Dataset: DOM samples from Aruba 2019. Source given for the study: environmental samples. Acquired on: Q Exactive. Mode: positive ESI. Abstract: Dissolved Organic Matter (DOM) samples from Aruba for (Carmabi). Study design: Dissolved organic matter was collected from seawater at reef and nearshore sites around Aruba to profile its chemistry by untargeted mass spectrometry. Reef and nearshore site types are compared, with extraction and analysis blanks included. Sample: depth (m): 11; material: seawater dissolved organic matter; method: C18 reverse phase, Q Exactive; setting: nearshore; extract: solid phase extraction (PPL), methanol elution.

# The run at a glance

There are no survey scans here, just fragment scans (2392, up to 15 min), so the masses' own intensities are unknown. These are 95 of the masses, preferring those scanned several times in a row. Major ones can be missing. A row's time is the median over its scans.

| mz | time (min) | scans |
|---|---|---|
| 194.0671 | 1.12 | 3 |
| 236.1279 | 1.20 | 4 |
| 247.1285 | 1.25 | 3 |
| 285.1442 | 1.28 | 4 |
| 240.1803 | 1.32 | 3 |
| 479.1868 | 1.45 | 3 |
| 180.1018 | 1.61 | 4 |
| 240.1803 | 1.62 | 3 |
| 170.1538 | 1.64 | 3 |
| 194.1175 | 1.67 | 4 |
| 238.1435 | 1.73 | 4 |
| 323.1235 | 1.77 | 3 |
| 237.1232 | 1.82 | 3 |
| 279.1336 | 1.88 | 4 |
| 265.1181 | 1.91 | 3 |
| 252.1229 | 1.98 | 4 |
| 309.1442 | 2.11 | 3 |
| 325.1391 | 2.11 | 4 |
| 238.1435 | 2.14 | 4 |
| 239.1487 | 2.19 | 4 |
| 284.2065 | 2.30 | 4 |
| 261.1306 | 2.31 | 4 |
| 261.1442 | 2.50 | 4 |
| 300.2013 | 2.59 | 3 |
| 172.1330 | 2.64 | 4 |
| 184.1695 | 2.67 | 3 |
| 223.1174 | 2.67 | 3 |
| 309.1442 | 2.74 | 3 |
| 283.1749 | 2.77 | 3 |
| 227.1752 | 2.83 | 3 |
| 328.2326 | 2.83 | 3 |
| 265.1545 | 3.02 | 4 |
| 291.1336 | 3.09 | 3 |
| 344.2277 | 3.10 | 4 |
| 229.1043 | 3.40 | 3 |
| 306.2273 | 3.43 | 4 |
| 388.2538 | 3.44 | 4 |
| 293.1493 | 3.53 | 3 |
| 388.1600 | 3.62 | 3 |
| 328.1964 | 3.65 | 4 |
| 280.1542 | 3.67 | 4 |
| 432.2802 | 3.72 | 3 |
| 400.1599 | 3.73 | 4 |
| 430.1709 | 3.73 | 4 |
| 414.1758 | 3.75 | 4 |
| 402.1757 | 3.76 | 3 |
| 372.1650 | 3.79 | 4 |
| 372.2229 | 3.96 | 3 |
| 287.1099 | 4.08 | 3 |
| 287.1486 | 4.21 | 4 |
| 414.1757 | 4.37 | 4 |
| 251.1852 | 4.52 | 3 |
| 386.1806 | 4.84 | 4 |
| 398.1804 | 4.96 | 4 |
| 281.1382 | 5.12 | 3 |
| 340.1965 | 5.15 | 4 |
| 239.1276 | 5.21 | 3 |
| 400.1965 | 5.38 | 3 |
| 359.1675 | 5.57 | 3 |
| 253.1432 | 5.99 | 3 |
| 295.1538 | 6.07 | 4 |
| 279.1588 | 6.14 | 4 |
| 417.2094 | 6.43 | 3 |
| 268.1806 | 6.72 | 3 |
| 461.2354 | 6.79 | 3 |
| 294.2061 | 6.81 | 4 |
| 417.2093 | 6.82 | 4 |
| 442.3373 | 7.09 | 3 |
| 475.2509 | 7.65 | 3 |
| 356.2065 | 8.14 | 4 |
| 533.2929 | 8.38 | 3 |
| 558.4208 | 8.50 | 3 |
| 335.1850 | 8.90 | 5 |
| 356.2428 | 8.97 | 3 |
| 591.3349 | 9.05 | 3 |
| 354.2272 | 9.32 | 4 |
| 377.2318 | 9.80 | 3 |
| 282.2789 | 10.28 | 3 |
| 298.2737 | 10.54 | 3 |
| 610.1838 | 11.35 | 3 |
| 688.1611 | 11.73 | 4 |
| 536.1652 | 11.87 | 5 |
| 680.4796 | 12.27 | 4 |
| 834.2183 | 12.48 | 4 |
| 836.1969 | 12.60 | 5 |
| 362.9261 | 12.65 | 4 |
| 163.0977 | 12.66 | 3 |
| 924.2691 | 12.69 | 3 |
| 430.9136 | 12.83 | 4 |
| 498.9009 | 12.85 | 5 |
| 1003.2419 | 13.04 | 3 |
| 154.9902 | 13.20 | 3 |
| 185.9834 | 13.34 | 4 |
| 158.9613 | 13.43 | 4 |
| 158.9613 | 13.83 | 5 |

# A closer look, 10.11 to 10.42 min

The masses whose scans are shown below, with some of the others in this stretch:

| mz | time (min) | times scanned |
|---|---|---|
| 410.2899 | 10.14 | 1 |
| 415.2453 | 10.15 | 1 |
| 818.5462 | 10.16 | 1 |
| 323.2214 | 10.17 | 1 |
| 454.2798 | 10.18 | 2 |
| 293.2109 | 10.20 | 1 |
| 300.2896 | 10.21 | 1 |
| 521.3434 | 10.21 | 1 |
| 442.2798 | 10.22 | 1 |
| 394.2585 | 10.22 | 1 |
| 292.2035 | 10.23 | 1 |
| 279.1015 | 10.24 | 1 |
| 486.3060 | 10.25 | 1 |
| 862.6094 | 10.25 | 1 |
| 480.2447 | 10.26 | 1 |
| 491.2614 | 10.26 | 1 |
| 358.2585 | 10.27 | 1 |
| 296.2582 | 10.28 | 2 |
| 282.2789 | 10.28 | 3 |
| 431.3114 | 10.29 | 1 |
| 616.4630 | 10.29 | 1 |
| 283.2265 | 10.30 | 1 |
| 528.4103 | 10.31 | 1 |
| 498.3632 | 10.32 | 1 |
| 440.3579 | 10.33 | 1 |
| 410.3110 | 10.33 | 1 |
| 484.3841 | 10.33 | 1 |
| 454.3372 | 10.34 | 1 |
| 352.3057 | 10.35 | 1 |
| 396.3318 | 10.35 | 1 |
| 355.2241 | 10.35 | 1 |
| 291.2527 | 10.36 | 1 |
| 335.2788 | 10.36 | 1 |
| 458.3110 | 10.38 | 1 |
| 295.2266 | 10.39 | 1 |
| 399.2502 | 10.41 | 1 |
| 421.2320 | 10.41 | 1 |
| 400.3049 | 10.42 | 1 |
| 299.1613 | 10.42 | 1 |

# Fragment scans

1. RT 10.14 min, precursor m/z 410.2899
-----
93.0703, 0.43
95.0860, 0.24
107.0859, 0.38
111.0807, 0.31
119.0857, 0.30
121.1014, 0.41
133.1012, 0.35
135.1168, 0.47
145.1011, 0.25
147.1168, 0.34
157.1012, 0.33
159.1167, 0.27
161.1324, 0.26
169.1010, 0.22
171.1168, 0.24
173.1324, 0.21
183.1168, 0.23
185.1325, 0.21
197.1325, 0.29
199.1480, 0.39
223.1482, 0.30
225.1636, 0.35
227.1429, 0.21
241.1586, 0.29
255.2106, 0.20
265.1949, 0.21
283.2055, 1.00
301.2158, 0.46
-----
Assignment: Ion formula C23H40NO5+; adduct and structure open.

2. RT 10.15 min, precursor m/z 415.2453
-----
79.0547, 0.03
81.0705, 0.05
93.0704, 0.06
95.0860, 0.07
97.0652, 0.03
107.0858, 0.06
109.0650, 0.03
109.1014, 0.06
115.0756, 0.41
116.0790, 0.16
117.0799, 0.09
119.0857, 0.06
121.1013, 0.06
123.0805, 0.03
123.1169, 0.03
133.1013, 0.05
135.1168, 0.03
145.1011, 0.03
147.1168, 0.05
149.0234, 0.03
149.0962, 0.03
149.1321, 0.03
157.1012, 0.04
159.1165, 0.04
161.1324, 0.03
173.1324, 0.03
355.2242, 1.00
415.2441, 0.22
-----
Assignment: C23H36NaO5+; most likely C23H36O5 as [M+Na]+. No structure assigned.

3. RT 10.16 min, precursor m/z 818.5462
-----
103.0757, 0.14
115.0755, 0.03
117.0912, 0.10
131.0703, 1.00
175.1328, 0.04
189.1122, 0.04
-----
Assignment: Tentative composition C39H80NO16+.

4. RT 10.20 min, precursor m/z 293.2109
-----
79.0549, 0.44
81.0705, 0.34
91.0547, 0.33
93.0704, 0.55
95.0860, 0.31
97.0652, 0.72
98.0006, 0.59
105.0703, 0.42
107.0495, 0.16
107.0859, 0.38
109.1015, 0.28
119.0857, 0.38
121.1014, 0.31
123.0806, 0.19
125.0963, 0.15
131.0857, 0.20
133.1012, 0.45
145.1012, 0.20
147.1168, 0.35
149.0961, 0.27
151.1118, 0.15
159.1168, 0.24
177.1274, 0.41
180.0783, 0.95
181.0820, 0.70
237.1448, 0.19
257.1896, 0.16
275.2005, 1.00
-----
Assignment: Ion formula C18H29O3+; adduct and structure open.

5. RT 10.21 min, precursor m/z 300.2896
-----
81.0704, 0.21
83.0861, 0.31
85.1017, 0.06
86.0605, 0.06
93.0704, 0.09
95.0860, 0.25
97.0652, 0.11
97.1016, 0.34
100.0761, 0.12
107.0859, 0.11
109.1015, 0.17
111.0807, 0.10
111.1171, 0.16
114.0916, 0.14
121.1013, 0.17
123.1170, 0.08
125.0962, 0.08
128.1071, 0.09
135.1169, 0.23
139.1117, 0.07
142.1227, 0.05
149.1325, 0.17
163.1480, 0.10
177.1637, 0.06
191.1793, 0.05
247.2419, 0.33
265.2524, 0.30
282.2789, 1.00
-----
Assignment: Fragment formulas: 282.2789 C18H36NO+, 247.2419 C18H31+, 97.1016 C7H13+, 83.0861 C6H11+. Ion formula C18H38NO2+; adduct and structure open.

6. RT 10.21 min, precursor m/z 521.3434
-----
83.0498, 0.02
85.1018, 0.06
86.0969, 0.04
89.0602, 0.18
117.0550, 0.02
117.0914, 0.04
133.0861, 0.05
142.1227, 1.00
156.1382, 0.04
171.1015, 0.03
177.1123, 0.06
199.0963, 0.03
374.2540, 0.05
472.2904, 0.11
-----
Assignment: Low-mass fragments fit 142.1227 C8H16NO+, 89.0602 C4H9O2+, 85.1018 C6H13+. Possible markers: 89.0602 (polyethylene glycol unit). Tentative formulas, best first: C25H49N2O9+, score 0.17. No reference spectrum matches.

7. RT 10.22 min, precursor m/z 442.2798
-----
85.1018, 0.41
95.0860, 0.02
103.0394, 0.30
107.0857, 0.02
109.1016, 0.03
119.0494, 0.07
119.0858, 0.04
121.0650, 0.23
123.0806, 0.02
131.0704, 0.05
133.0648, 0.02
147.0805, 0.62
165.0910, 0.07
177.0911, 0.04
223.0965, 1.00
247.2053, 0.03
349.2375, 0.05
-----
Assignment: Low-mass fragments fit 121.0650 C8H9O+, 103.0394 C4H7O3+, 85.1018 C6H13+. Tentative formulas, best first: C23H40NO7+, score 0.89. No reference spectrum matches.

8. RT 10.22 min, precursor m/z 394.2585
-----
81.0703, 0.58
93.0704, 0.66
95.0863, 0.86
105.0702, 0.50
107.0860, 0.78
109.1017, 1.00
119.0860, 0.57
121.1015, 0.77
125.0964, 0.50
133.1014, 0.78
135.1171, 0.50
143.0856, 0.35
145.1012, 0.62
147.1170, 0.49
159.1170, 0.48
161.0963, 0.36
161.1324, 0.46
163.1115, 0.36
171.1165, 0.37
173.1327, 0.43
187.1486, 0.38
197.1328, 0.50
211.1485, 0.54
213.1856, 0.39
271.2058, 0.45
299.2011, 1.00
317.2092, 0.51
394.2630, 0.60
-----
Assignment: Peaks explained: 299.2011 C20H27O2+, 133.1014 C10H13+, 109.1017 C8H13+, 95.0863 C7H11+. C22H36NO5+; most likely C22H32O5 as [M+NH4]+. No structure assigned.

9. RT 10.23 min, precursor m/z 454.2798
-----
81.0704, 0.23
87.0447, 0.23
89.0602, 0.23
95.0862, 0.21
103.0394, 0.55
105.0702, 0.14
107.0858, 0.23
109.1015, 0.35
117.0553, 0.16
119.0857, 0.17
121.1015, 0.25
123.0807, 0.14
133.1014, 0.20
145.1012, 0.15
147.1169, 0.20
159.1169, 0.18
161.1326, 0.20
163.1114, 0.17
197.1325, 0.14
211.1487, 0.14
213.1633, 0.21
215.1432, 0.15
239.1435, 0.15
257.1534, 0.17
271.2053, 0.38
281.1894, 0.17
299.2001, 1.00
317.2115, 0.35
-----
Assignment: C24H40NO7+; most likely C24H36O7 as [M+NH4]+. No structure assigned.

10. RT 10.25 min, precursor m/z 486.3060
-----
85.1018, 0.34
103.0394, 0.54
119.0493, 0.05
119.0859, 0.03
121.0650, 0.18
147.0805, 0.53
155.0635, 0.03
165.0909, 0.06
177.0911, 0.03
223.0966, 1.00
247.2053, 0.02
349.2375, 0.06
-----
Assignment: Low-mass fragments fit 121.0650 C8H9O+, 103.0394 C4H7O3+, 85.1018 C6H13+. Tentative formulas, best first: C25H44NO8+, score 0.85. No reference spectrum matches.

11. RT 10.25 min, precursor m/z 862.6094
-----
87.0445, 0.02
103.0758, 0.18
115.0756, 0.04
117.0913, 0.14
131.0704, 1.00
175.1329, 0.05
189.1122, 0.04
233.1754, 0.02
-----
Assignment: Tentative composition C42H88NO16+.
Structure candidates for C42H84O16 [M+NH4]+, most likely first: CC(O)COC(C)COC(C)COC(C)COC(C)COC(C)COC(C)COC(C)COC(C)COC(C)COC(C)COC(C)COC(C)COC(C)C(=O)O (in silico) (8%); CC(O)COC(C)COC(C)COC(C)COC(C)COC(C)COC(C)COC(C)COC(C)COC(C)COC(C)COC(C)COC(C)COCCC(=O)O (5%); not listed (87%)

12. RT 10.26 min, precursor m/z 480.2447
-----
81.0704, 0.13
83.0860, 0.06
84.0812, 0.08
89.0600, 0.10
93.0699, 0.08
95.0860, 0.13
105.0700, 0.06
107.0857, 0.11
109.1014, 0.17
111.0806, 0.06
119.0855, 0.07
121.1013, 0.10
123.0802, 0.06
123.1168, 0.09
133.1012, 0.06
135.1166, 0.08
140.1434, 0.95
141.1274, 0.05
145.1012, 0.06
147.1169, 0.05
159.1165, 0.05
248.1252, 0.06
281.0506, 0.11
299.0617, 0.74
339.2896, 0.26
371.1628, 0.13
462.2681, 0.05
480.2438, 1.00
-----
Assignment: Low-mass fragments fit 140.1434 C9H18N+, 109.1014 C8H13+, 107.0857 C8H11+, 95.0860 C7H11+, 81.0704 C6H9+. No confident formula. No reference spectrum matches.

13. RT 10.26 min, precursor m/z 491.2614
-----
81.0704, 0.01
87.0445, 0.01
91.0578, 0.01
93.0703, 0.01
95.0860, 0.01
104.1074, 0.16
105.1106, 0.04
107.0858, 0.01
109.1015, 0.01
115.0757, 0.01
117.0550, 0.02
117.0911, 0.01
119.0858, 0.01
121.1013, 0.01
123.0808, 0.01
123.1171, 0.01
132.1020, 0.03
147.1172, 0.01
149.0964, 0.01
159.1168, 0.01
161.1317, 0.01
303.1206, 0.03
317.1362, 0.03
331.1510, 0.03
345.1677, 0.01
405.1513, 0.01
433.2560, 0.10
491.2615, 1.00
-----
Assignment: Low-mass fragments fit 132.1020 C6H14NO2+, 117.0550 C5H9O3+, 109.1015 C8H13+, 104.1074 C5H14NO+, 95.0860 C7H11+. Possible markers: 104.1074 (choline). No confident formula. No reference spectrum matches.

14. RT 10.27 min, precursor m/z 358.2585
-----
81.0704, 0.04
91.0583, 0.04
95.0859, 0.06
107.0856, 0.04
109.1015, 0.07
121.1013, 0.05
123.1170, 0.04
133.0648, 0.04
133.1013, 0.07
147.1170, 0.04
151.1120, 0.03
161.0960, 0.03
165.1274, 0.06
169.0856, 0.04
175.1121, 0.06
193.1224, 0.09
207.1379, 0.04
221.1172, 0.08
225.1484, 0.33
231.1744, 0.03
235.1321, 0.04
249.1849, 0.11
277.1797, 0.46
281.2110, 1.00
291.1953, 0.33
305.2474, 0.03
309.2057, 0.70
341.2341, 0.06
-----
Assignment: Ion formula C19H36NO5+; adduct and structure open.

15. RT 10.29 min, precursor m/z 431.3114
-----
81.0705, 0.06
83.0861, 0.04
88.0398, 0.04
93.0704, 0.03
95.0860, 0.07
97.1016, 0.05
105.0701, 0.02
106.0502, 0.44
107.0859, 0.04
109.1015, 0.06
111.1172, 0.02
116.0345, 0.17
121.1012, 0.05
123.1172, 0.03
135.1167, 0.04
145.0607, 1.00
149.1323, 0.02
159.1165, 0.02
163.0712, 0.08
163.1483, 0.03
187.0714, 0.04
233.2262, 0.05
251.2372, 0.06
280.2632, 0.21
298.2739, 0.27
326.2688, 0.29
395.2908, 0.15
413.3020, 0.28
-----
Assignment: C22H43N2O6+; most likely C22H42N2O6 as [M+H]+. No structure assigned.

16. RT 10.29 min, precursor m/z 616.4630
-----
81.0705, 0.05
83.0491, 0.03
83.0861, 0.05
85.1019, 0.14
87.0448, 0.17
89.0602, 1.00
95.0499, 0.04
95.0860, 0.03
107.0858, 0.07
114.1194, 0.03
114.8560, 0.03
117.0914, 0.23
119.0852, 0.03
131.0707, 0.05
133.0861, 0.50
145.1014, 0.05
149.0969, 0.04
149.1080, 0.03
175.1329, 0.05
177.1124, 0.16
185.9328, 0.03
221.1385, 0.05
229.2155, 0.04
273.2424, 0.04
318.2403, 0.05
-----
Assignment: [M+NH4]+ of C30H62O11; a weak lead is CCCCCCCCCCOCCOCCOCCOCCOCCOCCOCCOCCOCCOCCO or something close to it.

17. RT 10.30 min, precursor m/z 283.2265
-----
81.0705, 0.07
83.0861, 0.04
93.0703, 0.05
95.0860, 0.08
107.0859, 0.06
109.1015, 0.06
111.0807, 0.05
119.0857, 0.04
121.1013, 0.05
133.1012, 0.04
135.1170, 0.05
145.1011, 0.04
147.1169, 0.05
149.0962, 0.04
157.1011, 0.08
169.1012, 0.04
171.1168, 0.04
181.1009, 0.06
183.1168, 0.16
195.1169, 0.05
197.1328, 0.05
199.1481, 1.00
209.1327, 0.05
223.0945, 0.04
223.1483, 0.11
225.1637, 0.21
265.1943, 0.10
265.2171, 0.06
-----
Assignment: Fragments: 265.2171 C17H29O2+, 199.1481 C15H19+, 109.1015 C8H13+, 107.0859 C8H11+, 95.0860 C7H11+, 81.0705 C6H9+. Tentative composition C17H31O3+.

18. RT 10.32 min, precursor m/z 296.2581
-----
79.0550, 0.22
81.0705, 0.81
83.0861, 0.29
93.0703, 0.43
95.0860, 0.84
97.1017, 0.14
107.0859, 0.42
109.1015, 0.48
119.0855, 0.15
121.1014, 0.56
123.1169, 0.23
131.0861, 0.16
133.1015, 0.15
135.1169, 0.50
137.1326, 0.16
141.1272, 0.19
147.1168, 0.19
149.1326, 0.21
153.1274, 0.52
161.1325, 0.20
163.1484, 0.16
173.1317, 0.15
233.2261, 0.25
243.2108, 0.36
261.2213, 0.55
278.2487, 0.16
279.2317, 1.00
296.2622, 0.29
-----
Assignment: Ion formula C18H34NO2+; adduct and structure open.

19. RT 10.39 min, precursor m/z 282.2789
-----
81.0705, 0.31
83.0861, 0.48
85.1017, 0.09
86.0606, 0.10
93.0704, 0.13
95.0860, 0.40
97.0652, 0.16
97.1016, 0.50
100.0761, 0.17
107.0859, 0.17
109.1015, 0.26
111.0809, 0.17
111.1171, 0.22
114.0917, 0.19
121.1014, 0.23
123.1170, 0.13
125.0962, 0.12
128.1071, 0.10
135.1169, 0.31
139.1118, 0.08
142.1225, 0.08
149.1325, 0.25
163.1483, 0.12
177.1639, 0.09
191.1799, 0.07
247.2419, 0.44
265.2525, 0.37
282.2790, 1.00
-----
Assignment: Precursor loses NH3 to 265.2525, H2O + NH3 to 247.2419. Fragments: 97.1016 C7H13+, 83.0861 C6H11+. A weak lead: FA 18:1 amide, C18H35NO, [M+H]+.

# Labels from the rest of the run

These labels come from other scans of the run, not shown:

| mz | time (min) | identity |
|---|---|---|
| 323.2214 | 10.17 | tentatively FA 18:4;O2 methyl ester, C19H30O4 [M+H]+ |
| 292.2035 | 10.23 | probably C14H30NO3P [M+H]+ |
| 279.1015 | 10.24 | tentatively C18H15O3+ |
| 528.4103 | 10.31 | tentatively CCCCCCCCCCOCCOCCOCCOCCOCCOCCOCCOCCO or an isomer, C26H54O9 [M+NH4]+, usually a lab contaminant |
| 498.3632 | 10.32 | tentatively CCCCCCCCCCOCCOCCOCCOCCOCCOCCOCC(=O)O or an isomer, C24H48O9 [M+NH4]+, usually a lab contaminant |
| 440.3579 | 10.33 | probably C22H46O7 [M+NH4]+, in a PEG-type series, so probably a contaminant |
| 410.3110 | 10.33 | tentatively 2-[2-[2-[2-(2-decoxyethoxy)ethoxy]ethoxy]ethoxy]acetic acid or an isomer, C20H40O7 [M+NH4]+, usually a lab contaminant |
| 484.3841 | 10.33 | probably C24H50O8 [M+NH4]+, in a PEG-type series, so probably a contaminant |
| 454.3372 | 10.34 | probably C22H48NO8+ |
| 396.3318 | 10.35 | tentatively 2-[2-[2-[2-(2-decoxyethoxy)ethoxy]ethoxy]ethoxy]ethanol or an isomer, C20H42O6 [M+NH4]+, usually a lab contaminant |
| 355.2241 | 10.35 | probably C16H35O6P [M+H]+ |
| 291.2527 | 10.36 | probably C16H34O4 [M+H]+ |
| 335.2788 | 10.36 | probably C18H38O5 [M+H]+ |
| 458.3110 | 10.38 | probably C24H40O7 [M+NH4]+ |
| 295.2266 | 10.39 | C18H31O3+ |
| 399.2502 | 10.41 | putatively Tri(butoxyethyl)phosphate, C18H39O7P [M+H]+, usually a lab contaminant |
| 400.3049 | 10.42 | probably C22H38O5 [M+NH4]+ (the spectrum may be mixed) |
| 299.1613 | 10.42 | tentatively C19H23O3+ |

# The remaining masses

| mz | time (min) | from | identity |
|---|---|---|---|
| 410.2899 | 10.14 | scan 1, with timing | probably [M+NH4]+ of the molecule that gives 415.2453 (C23H36O5) |
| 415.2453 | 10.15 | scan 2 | probably C23H36O5 [M+Na]+ |
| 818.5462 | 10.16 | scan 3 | tentatively C39H80NO16+ |
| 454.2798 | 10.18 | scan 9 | probably C24H36O7 [M+NH4]+ |
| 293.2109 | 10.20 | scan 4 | C18H29O3+ |
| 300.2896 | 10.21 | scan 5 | C18H38NO2+ |
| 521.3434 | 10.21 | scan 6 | unknown |
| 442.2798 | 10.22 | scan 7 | unknown |
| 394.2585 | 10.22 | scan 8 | probably C22H32O5 [M+NH4]+ |
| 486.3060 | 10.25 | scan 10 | unknown |
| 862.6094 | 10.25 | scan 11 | tentatively C42H88NO16+ |
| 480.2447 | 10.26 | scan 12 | unknown |
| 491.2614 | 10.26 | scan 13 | unknown |
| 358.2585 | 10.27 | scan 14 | C19H36NO5+ |
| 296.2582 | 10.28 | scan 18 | C18H34NO2+ |
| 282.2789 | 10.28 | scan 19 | tentatively FA 18:1 amide, C18H35NO [M+H]+, usually a lab contaminant |
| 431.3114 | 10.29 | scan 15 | probably C22H42N2O6 [M+H]+ |
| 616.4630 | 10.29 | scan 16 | tentatively CCCCCCCCCCOCCOCCOCCOCCOCCOCCOCCOCCOCCOCCO or an isomer, C30H62O11 [M+NH4]+, usually a lab contaminant |
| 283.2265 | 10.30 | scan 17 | tentatively C17H31O3+ |
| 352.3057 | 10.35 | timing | probably [M+NH4]+ of the molecule that gives 335.2788 (C18H38O5) |
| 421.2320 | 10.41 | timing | probably [M+Na]+ of the molecule that gives 399.2502 (putatively Tri(butoxyethyl)phosphate), usually a lab contaminant |

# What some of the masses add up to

- At 10.15 min, 2 masses probably come from one molecule, C23H36O5: 415.2453 [M+Na]+ and 410.2899 [M+NH4]+.
- At 10.36 min, 2 masses probably come from one molecule, C18H38O5: 335.2788 [M+H]+ and 352.3057 [M+NH4]+.
- At 10.41 min, 2 masses probably come from one molecule, putatively Tri(butoxyethyl)phosphate (C18H39O7P), usually a lab contaminant: 399.2502 [M+H]+ and 421.2320 [M+Na]+.